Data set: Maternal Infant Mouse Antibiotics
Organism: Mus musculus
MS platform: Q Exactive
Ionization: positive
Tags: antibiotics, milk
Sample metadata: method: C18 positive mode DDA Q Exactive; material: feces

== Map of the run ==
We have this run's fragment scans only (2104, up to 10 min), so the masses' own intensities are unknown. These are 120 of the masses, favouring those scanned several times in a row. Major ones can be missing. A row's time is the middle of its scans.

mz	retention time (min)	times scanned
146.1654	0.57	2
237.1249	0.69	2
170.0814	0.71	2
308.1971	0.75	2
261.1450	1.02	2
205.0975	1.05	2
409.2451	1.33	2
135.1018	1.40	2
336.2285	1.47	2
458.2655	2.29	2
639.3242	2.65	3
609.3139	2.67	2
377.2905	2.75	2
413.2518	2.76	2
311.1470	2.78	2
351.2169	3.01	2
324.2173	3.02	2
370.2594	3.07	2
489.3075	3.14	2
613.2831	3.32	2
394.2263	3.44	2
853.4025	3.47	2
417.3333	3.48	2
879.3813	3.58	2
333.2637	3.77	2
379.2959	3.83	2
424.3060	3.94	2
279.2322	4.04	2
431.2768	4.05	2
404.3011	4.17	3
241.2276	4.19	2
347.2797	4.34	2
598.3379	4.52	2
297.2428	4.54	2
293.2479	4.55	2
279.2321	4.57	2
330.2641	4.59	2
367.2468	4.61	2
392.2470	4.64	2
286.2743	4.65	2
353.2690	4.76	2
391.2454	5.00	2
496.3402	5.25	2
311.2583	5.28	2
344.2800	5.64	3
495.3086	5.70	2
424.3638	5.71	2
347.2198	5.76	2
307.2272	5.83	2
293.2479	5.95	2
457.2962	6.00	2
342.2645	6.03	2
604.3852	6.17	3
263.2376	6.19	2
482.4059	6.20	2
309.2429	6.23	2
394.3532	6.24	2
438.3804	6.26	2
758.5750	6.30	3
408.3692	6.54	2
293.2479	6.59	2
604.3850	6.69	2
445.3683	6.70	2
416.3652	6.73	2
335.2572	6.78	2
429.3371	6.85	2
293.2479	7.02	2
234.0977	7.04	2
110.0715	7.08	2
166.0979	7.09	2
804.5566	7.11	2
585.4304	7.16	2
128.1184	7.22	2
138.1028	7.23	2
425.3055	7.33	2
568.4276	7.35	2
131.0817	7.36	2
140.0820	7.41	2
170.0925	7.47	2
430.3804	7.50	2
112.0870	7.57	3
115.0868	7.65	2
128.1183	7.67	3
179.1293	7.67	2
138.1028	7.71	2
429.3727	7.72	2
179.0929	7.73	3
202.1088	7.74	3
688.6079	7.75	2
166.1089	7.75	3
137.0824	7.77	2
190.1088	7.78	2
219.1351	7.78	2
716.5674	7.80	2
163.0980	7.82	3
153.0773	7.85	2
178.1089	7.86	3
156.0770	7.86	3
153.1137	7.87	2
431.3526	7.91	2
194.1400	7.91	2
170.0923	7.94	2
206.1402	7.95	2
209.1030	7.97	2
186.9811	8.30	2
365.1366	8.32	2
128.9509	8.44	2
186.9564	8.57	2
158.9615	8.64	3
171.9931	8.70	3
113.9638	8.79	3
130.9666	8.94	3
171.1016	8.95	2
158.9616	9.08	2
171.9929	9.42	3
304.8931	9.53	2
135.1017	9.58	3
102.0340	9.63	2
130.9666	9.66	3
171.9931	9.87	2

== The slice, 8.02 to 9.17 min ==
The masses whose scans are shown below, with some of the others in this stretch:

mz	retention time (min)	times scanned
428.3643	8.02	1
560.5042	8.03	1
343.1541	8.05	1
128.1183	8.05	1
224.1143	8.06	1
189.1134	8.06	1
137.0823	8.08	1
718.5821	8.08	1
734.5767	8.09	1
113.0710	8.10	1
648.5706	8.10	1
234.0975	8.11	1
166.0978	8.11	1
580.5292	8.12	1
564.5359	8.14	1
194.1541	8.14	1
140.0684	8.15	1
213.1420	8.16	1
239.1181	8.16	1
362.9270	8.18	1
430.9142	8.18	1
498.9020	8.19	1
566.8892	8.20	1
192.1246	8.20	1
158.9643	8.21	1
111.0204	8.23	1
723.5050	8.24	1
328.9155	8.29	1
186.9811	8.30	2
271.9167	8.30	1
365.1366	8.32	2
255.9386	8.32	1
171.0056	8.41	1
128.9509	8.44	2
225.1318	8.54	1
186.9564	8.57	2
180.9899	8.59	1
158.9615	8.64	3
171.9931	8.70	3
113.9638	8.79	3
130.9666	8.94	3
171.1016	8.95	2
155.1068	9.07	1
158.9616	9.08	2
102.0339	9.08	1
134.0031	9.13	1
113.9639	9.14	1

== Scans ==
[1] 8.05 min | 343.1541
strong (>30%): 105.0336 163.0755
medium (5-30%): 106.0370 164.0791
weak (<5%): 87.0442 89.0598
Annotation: [M+H]+ of C20H22O5; best candidate, uncertain: Di(propylene glycol) dibenzoate, CC(COCC(C)OC(=O)c1ccccc1)OC(=O)c1ccccc1. Class: Benzene and substituted derivatives.
Chance of each structure for C20H22O5 [M+H]+:
  0.61 Di(propylene glycol) dibenzoate, CC(COCC(C)OC(=O)c1ccccc1)OC(=O)c1ccccc1
  0.11 2-(2-benzoyloxypropoxy)propyl benzoate, CC(COC(=O)c1ccccc1)OCC(C)OC(=O)c1ccccc1
  0.10 3-(3-benzoyloxypropoxy)propyl benzoate, O=C(OCCCOCCCOC(=O)c1ccccc1)c1ccccc1
  0.09 2-(1-benzoyloxypropan-2-yloxy)propyl benzoate, CC(COC(=O)c1ccccc1)OC(C)COC(=O)c1ccccc1
  0.09 something else

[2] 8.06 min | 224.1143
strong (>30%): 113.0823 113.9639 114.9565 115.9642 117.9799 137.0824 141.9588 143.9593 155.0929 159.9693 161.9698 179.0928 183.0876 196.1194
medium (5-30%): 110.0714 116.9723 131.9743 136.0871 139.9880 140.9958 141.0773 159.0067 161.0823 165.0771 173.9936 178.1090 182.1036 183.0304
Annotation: Losses from the precursor: CO to 196.1194, C2H2O to 182.1036, CH3NO to 179.0928, CH2O2 to 178.1090. Small ions: 155.0929 C6H11N4O+, 141.0773 C5H9N4O+, 137.0824 C6H9N4+, 136.0871 C7H10N3+, 113.0823 C4H9N4+. No confident formula. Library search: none.

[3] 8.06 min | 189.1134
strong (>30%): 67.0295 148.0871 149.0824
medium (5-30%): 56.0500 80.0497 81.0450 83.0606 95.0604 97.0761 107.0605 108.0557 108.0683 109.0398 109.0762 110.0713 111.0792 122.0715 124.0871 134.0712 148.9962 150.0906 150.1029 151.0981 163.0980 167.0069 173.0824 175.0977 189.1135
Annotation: Ion formula probably C10H13N4+. This scan alone may not settle the call.

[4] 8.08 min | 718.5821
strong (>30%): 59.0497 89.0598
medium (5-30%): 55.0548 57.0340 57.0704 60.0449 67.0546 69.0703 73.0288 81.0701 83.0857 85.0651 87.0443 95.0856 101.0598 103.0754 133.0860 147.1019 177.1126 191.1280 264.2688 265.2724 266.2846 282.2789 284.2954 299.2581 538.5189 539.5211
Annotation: Losses from the precursor: C6H12O6 to 538.5189. Small ions: 133.0860 C6H13O3+, 103.0754 C5H11O2+, 89.0598 C4H9O2+, 60.0449 C2H6NO+, 59.0497 C3H7O+. Often a marker: 133.0860 (polyethylene glycol unit), 89.0598 (polyethylene glycol unit); isomers are possible. Formula candidates: C40H80NO9+, score 0.43. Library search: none.

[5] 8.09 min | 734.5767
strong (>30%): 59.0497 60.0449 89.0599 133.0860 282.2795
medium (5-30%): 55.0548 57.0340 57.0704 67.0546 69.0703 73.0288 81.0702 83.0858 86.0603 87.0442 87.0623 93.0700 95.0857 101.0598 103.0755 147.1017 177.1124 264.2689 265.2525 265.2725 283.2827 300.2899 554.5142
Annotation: Probably HexCer 34:0;O4, C40H79NO10, as [M+H]+.

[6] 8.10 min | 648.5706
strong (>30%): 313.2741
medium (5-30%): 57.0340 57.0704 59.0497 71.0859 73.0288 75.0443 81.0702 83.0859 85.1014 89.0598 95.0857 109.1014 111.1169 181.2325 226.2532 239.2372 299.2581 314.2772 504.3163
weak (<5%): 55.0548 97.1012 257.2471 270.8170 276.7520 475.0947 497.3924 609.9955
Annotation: Small ions: 95.0857 C7H11+, 75.0443 C3H7O2+, 71.0859 C5H11+, 59.0497 C3H7O+, 57.0704 C4H9+. No confident formula. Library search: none.

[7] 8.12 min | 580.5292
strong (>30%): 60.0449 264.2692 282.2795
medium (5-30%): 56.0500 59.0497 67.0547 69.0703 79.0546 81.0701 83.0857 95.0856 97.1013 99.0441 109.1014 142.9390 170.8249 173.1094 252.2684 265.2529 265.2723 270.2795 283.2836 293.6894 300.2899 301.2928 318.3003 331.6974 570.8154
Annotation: Assigned product ions: 282.2795 C18H36NO+, 264.2692 C18H34N+, 60.0449 C2H6NO+. Ion C36H70NO4+, likely [M+H]+ of C36H69NO4; structure open.

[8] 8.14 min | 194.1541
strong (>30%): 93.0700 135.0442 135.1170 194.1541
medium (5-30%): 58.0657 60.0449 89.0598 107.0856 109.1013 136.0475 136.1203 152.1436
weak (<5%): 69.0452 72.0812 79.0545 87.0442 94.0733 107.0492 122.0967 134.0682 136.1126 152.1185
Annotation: Losses from the precursor: C2H2O to 152.1436. Ion C12H20NO+, likely [M+H]+ of C12H19NO; structure open.
Chance of each structure for C12H19NO [M+H]+:
  0.06 N-(1-adamantyl)acetamide, CC(=O)NC12CC3CC(CC(C3)C1)C2
  0.04 N-(4,7,7-trimethyl-3-bicyclo[4.1.0]hept-4-enyl)acetamide, CC(=O)NC1CC2C(C=C1C)C2(C)C
  0.90 something else

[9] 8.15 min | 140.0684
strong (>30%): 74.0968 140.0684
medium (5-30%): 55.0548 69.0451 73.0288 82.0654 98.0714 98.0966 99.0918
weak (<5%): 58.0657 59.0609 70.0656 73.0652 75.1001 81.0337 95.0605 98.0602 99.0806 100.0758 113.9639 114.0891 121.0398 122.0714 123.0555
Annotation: Small ions: 98.0714 C4H8N3+, 73.0288 C3H5O2+, 69.0451 C3H5N2+, 58.0657 C3H8N+, 55.0548 C4H7+. No confident formula. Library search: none.

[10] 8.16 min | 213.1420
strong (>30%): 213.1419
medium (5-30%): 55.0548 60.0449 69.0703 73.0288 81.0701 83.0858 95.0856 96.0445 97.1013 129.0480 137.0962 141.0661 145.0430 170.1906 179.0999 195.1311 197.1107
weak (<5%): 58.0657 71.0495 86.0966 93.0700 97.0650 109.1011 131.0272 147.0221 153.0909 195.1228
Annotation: Losses from the precursor: H2O to 195.1311. Small ions: 97.1013 C7H13+, 95.0856 C7H11+, 83.0858 C6H11+, 69.0703 C5H9+, 55.0548 C4H7+. No confident formula. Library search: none.

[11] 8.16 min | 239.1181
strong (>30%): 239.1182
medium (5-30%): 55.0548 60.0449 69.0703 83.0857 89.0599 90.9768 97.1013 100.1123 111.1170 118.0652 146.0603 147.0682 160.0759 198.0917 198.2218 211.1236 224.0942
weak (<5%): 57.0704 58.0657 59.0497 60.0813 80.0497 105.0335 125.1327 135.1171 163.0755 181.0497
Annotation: Losses from the precursor: CO to 211.1236. Ion formula probably C15H15N2O+. This scan alone may not settle the call.

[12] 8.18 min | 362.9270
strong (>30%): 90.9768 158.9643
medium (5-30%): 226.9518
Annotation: Reads as salt cluster ion.

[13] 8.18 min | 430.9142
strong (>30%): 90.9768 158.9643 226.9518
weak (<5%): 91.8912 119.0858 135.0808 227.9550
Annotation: Reads as salt cluster ion.

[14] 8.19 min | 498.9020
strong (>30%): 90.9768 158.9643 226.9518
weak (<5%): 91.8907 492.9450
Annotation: Reads as salt cluster ion.

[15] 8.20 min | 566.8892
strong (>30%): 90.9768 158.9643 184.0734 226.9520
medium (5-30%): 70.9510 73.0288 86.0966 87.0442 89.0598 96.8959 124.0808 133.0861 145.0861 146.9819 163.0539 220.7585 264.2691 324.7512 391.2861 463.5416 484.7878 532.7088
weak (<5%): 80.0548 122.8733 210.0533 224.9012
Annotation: Reads as salt cluster ion. This scan alone may not settle the call.

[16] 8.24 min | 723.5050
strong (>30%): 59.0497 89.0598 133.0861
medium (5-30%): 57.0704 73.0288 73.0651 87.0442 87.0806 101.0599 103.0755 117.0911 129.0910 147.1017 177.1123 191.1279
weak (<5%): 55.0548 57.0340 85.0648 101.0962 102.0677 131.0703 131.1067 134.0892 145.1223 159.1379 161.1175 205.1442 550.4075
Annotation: Small ions: 133.0861 C6H13O3+, 103.0755 C5H11O2+, 89.0598 C4H9O2+, 87.0442 C4H7O2+, 59.0497 C3H7O+. Often a marker: 133.0861 (polyethylene glycol unit), 89.0598 (polyethylene glycol unit); isomers are possible. Formula candidates: C41H71O10+, score 0.86. Top candidate: [M+H]+ of C41H70O10. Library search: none.

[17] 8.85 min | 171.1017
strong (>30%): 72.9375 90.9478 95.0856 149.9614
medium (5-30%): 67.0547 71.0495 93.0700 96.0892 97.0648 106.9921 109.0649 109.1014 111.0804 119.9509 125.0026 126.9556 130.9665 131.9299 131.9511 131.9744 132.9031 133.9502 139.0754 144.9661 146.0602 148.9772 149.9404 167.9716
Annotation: Losses from the precursor: CH4O to 139.0754. Ion C9H15O3+, likely [M+H]+ of C9H14O3; structure open. Some main peaks are unassigned, so the spectrum may be mixed.

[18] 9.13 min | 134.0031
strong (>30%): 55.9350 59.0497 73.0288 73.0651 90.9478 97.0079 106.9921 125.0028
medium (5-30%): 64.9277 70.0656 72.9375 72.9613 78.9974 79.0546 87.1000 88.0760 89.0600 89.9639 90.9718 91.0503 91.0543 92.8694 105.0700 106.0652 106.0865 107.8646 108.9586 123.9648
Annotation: Losses from the precursor: HCN to 106.9921. Small ions: 73.0288 C3H5O2+. No confident formula. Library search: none.

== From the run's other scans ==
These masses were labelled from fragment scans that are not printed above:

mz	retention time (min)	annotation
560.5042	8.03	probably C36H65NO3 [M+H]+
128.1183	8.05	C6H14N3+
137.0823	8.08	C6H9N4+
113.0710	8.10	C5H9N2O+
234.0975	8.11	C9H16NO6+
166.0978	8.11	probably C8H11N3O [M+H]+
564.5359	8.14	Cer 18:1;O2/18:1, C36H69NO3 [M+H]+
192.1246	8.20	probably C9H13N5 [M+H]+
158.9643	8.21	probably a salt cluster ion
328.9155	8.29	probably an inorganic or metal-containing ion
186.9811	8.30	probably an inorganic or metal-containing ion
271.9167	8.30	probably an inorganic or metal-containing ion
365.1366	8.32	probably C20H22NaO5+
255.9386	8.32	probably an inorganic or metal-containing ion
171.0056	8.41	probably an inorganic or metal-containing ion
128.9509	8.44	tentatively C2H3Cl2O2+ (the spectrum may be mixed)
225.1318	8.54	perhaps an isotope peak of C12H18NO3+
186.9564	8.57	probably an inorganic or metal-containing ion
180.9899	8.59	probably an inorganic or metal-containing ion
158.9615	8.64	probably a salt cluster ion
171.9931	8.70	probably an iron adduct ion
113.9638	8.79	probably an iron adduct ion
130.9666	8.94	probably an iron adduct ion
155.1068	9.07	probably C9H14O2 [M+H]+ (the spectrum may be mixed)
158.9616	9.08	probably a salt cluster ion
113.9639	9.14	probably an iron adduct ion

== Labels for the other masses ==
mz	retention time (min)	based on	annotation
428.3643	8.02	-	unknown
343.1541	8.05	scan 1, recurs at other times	tentatively Di(propylene glycol) dibenzoate, C20H22O5 [M+H]+, usually a lab contaminant (perhaps background, or a peak's tail)
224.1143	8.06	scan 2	unknown
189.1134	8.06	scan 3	tentatively C10H13N4+
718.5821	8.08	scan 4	unknown
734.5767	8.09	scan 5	likely HexCer 34:0;O4, C40H79NO10 [M+H]+
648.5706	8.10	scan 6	unknown
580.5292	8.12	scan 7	probably C36H69NO4 [M+H]+
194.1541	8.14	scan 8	probably C12H19NO [M+H]+
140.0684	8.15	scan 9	unknown
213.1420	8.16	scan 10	unknown
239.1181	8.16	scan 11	tentatively C15H15N2O+
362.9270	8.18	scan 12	probably a salt cluster ion
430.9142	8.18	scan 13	probably a salt cluster ion
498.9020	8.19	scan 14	probably a salt cluster ion
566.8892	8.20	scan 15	probably a salt cluster ion
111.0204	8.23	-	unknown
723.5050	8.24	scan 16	unknown
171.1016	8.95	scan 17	probably C9H14O3 [M+H]+ (the spectrum may be mixed)
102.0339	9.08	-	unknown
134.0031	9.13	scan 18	unknown